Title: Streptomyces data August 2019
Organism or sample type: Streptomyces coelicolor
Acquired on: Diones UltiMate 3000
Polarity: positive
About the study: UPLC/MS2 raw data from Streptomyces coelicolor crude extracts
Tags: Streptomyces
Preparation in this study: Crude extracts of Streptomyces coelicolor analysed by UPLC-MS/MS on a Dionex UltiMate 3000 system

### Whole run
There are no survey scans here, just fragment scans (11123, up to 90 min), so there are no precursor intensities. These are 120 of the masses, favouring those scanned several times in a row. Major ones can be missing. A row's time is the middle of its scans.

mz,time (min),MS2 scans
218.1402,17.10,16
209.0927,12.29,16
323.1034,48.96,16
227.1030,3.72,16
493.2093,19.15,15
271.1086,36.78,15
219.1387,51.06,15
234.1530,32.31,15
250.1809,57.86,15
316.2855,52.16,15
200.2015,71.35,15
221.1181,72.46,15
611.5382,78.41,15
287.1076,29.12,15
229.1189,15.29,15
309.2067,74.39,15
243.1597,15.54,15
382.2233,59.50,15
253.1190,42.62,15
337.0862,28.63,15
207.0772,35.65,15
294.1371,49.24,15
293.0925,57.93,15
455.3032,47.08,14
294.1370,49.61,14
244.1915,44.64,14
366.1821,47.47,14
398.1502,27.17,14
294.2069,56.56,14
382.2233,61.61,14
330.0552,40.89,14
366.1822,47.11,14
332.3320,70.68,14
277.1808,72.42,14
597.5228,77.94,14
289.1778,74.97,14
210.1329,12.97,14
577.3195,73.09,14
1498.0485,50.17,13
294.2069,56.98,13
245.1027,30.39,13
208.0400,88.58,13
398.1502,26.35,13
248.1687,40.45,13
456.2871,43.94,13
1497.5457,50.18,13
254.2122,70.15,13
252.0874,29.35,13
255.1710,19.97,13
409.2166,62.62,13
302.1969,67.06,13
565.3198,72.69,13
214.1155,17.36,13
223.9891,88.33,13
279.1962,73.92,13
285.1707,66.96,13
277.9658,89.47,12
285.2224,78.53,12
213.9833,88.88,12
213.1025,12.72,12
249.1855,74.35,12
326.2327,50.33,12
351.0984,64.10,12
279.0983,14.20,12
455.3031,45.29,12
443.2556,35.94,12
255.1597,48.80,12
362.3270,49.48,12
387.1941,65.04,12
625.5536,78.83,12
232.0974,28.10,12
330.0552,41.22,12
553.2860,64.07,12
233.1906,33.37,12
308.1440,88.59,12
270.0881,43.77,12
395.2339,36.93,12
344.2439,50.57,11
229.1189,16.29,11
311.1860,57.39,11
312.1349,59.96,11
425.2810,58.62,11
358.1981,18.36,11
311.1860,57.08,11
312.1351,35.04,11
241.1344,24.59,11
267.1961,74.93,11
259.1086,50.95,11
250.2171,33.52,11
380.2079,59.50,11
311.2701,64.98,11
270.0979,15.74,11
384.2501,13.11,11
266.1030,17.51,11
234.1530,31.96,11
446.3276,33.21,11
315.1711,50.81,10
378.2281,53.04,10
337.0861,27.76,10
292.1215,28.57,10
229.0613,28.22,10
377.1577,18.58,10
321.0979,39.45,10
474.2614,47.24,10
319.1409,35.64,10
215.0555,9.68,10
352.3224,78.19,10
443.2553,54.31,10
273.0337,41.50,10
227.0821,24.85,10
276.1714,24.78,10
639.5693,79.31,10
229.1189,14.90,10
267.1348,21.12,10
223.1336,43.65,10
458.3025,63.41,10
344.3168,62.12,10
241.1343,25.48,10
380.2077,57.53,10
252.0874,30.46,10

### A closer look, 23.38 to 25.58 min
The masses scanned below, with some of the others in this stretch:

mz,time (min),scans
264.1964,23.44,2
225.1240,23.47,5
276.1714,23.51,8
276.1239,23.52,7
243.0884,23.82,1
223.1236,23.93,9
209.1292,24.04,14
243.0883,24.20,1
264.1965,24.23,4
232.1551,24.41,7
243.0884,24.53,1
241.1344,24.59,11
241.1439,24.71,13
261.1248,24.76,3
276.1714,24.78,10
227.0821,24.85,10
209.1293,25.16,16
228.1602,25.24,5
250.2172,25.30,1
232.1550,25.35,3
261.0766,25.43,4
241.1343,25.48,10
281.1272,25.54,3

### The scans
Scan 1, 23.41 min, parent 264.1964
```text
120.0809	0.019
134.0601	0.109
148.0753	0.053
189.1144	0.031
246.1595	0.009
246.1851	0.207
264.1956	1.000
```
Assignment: Likely formula C16H25NO2 ([M+H]+, ion C16H26NO2+).
Assigned peaks:
m/z 264.1956 precursor
m/z 246.1851 C16H24NO+ (loss of H2O)
m/z 189.1144 C12H15NO+•
m/z 148.0753 C9H10NO+
m/z 134.0601 C8H8NO+
m/z 120.0809 C8H10N+

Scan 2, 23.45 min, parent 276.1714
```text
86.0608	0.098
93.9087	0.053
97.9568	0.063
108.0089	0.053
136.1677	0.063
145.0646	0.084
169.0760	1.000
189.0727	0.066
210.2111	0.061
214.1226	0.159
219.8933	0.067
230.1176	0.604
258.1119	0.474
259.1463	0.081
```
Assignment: Fragments with one fitting formula: 145.0646 C10H9O+.

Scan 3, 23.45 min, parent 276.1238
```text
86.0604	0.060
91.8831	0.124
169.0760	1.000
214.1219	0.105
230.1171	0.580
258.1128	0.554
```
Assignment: Likely formula C15H17NO4 ([M+H]+, ion C15H18NO4+).
Assigned peaks:
m/z 258.1128 C15H16NO3+ (loss of H2O)
m/z 230.1171 C14H16NO2+ (loss of CH2O2)
m/z 214.1219 C14H16NO+ (loss of CH2O3)
m/z 86.0604 C4H8NO+

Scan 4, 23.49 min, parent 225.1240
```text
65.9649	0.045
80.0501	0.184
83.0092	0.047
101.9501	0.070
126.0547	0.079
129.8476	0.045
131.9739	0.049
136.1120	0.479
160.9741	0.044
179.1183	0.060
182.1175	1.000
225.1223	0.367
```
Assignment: Likely formula C11H16N2O3 ([M+H]+, ion C11H17N2O3+). Likely class: Carboxylic acids and derivatives.
Assigned peaks:
m/z 225.1223 precursor
m/z 182.1175 C10H16NO2+ (loss of HNCO)
m/z 179.1183 C10H15N2O+ (loss of CH2O2)
m/z 136.1120 C9H14N+ (loss of C2H3NO3)
m/z 126.0547 C6H8NO2+ (loss of C5H9NO)
m/z 80.0501 C5H6N+

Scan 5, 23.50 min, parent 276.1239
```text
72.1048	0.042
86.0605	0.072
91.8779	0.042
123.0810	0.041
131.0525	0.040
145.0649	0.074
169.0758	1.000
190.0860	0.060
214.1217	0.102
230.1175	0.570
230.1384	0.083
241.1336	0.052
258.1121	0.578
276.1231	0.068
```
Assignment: Likely formula C15H17NO4 ([M+H]+, ion C15H18NO4+).
Assigned peaks:
m/z 276.1231 precursor
m/z 258.1121 C15H16NO3+ (loss of H2O)
m/z 230.1175 C14H16NO2+ (loss of CH2O2)
m/z 190.0860 C11H12NO2+ (loss of C4H6O2)
m/z 145.0649 C10H9O+
m/z 123.0810 C8H11O+
m/z 86.0605 C4H8NO+

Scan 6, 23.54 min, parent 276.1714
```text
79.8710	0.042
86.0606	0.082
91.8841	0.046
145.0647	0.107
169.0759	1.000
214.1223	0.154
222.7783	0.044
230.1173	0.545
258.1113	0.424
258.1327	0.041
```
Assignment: Fragments with one fitting formula: 145.0647 C10H9O+, 86.0606 C4H8NO+.

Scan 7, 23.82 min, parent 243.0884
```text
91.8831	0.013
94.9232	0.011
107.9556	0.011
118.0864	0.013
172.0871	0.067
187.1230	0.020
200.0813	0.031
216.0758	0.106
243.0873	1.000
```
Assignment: Neutral losses: HCN to 216.0758, HNCO to 200.0813. Fragments with one fitting formula: 172.0871 C10H10N3+.

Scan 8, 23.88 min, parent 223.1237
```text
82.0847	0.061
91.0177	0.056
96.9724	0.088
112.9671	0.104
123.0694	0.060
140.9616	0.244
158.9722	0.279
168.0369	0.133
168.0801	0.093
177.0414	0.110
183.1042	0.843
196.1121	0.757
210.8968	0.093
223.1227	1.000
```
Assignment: Tentative composition C15H15N2+. The call may need more than this one scan.
Assigned peaks:
m/z 223.1227 precursor
m/z 196.1121 C14H14N+ (loss of HCN)
m/z 183.1042 C13H13N+•
m/z 168.0801 C12H10N+ (loss of C3H5N)

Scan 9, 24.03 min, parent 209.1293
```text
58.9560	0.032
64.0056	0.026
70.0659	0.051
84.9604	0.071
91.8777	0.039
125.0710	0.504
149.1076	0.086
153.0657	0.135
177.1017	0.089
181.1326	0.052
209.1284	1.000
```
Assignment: Tentative composition C11H17N2O2+.
Assigned peaks:
m/z 209.1284 precursor
m/z 177.1017 C10H13N2O+ (loss of CH4O)
m/z 153.0657 C7H9N2O2+ (loss of C4H8)
m/z 149.1076 C9H13N2+ (loss of C2H4O2)
m/z 125.0710 C6H9N2O+ (loss of C5H8O)
m/z 70.0659 C4H8N+

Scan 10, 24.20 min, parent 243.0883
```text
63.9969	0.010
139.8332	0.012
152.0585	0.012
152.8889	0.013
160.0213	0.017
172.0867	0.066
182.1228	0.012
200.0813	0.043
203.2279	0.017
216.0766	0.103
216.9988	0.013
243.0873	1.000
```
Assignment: [M+H]+ of C12H10N4O2, probably lumichrome, Cc1cc2nc3[nH]c(=O)[nH]c(=O)c3nc2cc1C. Likely class: Pteridines and derivatives.
Ranked candidates for C12H10N4O2 [M+H]+:
0.89 lumichrome, Cc1cc2nc3[nH]c(=O)[nH]c(=O)c3nc2cc1C
0.11 none of these
Assigned peaks:
m/z 243.0873 precursor
m/z 216.0766 C11H10N3O2+ (loss of HCN)
m/z 200.0813 C11H10N3O+ (loss of HNCO)
m/z 172.0867 C10H10N3+ (loss of C2HNO2)
m/z 152.0585 C7H8N2O2+•

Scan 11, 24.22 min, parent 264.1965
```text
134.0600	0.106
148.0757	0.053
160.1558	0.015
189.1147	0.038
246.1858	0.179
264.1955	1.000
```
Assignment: Likely formula C16H25NO2 ([M+H]+, ion C16H26NO2+).
Assigned peaks:
m/z 264.1955 precursor
m/z 246.1858 C16H24NO+ (loss of H2O)
m/z 189.1147 C12H15NO+•
m/z 148.0757 C9H10NO+
m/z 134.0600 C8H8NO+

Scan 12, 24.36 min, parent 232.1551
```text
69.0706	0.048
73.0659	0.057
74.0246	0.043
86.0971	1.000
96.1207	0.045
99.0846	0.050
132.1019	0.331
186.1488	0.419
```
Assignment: Composition C11H22NO4+; not identified further. Likely class: Carboxylic acids and derivatives.
Assigned peaks:
m/z 186.1488 C10H20NO2+ (loss of CH2O2)
m/z 132.1019 C6H14NO2+
m/z 86.0971 C5H12N+
m/z 74.0246 C2H4NO2+
m/z 69.0706 C5H9+

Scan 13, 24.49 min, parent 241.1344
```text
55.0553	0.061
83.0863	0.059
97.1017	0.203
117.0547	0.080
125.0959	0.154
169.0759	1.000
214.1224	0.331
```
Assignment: Composition C15H17N2O+; not identified further.
Assigned peaks:
m/z 214.1224 C14H16NO+ (loss of HCN)
m/z 169.0759 C11H9N2+ (loss of C4H8O)
m/z 125.0959 C8H13O+
m/z 97.1017 C7H13+
m/z 83.0863 C6H11+
m/z 55.0553 C4H7+

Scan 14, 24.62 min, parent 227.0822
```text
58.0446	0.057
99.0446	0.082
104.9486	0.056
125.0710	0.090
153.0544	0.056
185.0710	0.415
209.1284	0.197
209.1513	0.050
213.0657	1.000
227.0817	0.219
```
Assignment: Likely formula C13H10N2O2 ([M+H]+, ion C13H11N2O2+).
Ranked candidates for C13H10N2O2 [M+H]+:
0.42 methyl 9H-pyrido[3,4-b]indole-3-carboxylate, COC(=O)c1cc2c(cn1)[nH]c1ccccc12
0.12 COC(=O)c1nccc2c1[nH]c1ccccc12
0.46 none of these
Assigned peaks:
m/z 227.0817 precursor
m/z 213.0657 C12H9N2O2+ (loss of CH2)
m/z 185.0710 C11H9N2O+ (loss of C2H2O)
m/z 99.0446 C5H7O2+

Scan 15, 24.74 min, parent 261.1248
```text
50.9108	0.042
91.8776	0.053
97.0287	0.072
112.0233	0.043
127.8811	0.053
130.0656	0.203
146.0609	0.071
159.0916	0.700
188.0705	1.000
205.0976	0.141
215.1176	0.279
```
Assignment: Likely formula C14H16N2O3 ([M+H]+, ion C14H17N2O3+). Likely class: Carboxylic acids and derivatives.
Ranked candidates for C14H16N2O3 [M+H]+:
0.12 3-(1H-indol-3-yl)-2-(propanoylamino)propanoic acid, CCC(=O)NC(Cc1c[nH]c2ccccc12)C(=O)O (in silico)
0.88 none of these
Assigned peaks:
m/z 215.1176 C13H15N2O+ (loss of CH2O2)
m/z 205.0976 C11H13N2O2+ (loss of C3H4O)
m/z 188.0705 C11H10NO2+ (loss of C3H7NO)
m/z 159.0916 C10H11N2+
m/z 146.0609 C9H8NO+
m/z 130.0656 C9H8N+
m/z 97.0287 C5H5O2+

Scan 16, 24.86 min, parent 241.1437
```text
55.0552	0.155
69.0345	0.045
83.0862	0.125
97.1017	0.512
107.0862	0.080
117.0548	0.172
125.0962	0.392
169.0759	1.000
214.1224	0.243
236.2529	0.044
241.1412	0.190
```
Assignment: Fragments with one fitting formula: 125.0962 C8H13O+, 117.0548 C5H9O3+, 97.1017 C7H13+.

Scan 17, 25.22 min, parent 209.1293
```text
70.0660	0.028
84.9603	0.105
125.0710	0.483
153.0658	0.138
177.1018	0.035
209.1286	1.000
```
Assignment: Composition C11H17N2O2+; not identified further.
Assigned peaks:
m/z 209.1286 precursor
m/z 177.1018 C10H13N2O+ (loss of CH4O)
m/z 153.0658 C7H9N2O2+ (loss of C4H8)
m/z 125.0710 C6H9N2O+ (loss of C5H8O)
m/z 70.0660 C4H8N+

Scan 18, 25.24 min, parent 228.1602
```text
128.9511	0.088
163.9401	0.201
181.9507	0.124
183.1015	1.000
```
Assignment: Tentative composition C12H22NO3+.
Assigned peaks:
m/z 183.1015 C10H15O3+ (loss of C2H7N)

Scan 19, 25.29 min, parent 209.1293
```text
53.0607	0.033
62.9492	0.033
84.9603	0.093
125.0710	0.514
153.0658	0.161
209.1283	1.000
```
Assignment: Composition C11H17N2O2+; not identified further.
Assigned peaks:
m/z 209.1283 precursor
m/z 153.0658 C7H9N2O2+ (loss of C4H8)
m/z 125.0710 C6H9N2O+ (loss of C5H8O)

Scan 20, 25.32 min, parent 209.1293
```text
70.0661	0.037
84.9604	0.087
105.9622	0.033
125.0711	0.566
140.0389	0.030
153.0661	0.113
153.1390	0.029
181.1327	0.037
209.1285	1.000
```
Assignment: Composition C11H17N2O2+; not identified further.
Assigned peaks:
m/z 209.1285 precursor
m/z 153.1390 C9H17N2+ (loss of C2O2)
m/z 153.0661 C7H9N2O2+ (loss of C4H8)
m/z 125.0711 C6H9N2O+ (loss of C5H8O)
m/z 70.0661 C4H8N+

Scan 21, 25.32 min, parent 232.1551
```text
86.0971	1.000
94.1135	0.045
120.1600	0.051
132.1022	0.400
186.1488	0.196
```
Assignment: Composition C11H22NO4+; not identified further. Likely class: Carboxylic acids and derivatives.
Assigned peaks:
m/z 186.1488 C10H20NO2+ (loss of CH2O2)
m/z 132.1022 C6H14NO2+
m/z 86.0971 C5H12N+

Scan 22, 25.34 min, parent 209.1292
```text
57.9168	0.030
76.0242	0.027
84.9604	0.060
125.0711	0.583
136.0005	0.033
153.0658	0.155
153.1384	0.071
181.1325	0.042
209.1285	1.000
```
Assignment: Composition C11H17N2O2+; not identified further.
Assigned peaks:
m/z 209.1285 precursor
m/z 153.1384 C9H17N2+ (loss of C2O2)
m/z 153.0658 C7H9N2O2+ (loss of C4H8)
m/z 125.0711 C6H9N2O+ (loss of C5H8O)

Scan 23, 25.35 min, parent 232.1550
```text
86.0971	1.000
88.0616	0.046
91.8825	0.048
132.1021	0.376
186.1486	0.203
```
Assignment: Composition C11H22NO4+; not identified further. Likely class: Carboxylic acids and derivatives.
Assigned peaks:
m/z 186.1486 C10H20NO2+ (loss of CH2O2)
m/z 132.1021 C6H14NO2+
m/z 86.0971 C5H12N+

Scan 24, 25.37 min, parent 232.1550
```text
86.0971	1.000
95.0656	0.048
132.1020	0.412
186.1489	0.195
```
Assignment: Composition C11H22NO4+; not identified further. Likely class: Carboxylic acids and derivatives.
Assigned peaks:
m/z 186.1489 C10H20NO2+ (loss of CH2O2)
m/z 132.1020 C6H14NO2+
m/z 86.0971 C5H12N+

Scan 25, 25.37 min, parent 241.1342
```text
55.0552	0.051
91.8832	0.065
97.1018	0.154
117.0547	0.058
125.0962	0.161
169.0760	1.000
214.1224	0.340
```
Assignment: Composition C15H17N2O+; not identified further.
Assigned peaks:
m/z 214.1224 C14H16NO+ (loss of HCN)
m/z 169.0760 C11H9N2+ (loss of C4H8O)
m/z 125.0962 C8H13O+
m/z 97.1018 C7H13+
m/z 55.0552 C4H7+

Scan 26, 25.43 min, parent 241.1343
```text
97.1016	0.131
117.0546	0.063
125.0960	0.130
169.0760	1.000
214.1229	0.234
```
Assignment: Composition C15H17N2O+; not identified further.
Assigned peaks:
m/z 214.1229 C14H16NO+ (loss of HCN)
m/z 169.0760 C11H9N2+ (loss of C4H8O)
m/z 125.0960 C8H13O+
m/z 97.1016 C7H13+

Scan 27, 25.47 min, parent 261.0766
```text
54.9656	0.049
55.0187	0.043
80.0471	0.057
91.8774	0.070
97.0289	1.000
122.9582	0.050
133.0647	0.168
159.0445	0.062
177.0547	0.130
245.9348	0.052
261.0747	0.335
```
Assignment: Likely formula C14H12O5 ([M+H]+, ion C14H13O5+).
Assigned peaks:
m/z 261.0747 precursor
m/z 177.0547 C10H9O3+ (loss of C4H4O2)
m/z 159.0445 C10H7O2+
m/z 133.0647 C9H9O+
m/z 97.0289 C5H5O2+
m/z 55.0187 C3H3O+

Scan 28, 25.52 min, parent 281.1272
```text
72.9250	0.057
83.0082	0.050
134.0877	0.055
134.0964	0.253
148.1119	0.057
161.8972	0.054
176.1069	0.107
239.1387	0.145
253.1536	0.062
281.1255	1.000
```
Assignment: Fragments with one fitting formula: 148.1119 C10H14N+, 134.0964 C9H12N+.

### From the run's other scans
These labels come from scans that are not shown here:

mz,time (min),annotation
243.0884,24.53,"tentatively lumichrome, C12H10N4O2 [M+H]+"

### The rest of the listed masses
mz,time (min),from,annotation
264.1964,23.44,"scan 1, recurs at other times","probably C16H25NO2 [M+H]+ (perhaps background, or a peak's tail)"
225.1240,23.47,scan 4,probably C11H16N2O3 [M+H]+
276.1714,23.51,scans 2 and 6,unknown
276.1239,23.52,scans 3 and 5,probably C15H17NO4 [M+H]+
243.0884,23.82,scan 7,unknown
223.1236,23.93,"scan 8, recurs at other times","tentatively C15H15N2+ (perhaps background, or a peak's tail)"
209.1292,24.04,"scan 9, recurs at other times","tentatively C11H17N2O2+ (perhaps background, or a peak's tail)"
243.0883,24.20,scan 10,"likely lumichrome, C12H10N4O2 [M+H]+"
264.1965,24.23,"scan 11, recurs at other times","probably C16H25NO2 [M+H]+ (perhaps background, or a peak's tail)"
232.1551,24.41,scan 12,C11H22NO4+
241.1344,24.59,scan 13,C15H17N2O+
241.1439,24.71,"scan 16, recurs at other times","unknown (perhaps background, or a peak's tail)"
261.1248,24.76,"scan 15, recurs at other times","probably C14H16N2O3 [M+H]+ (perhaps background, or a peak's tail)"
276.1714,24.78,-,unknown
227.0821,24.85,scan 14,probably C13H10N2O2 [M+H]+
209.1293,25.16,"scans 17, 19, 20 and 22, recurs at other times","C11H17N2O2+ (perhaps background, or a peak's tail)"
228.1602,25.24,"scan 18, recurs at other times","tentatively C12H22NO3+ (perhaps background, or a peak's tail)"
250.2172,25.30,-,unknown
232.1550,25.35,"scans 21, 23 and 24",C11H22NO4+
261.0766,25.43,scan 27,probably C14H12O5 [M+H]+
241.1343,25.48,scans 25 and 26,C15H17N2O+
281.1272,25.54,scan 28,unknown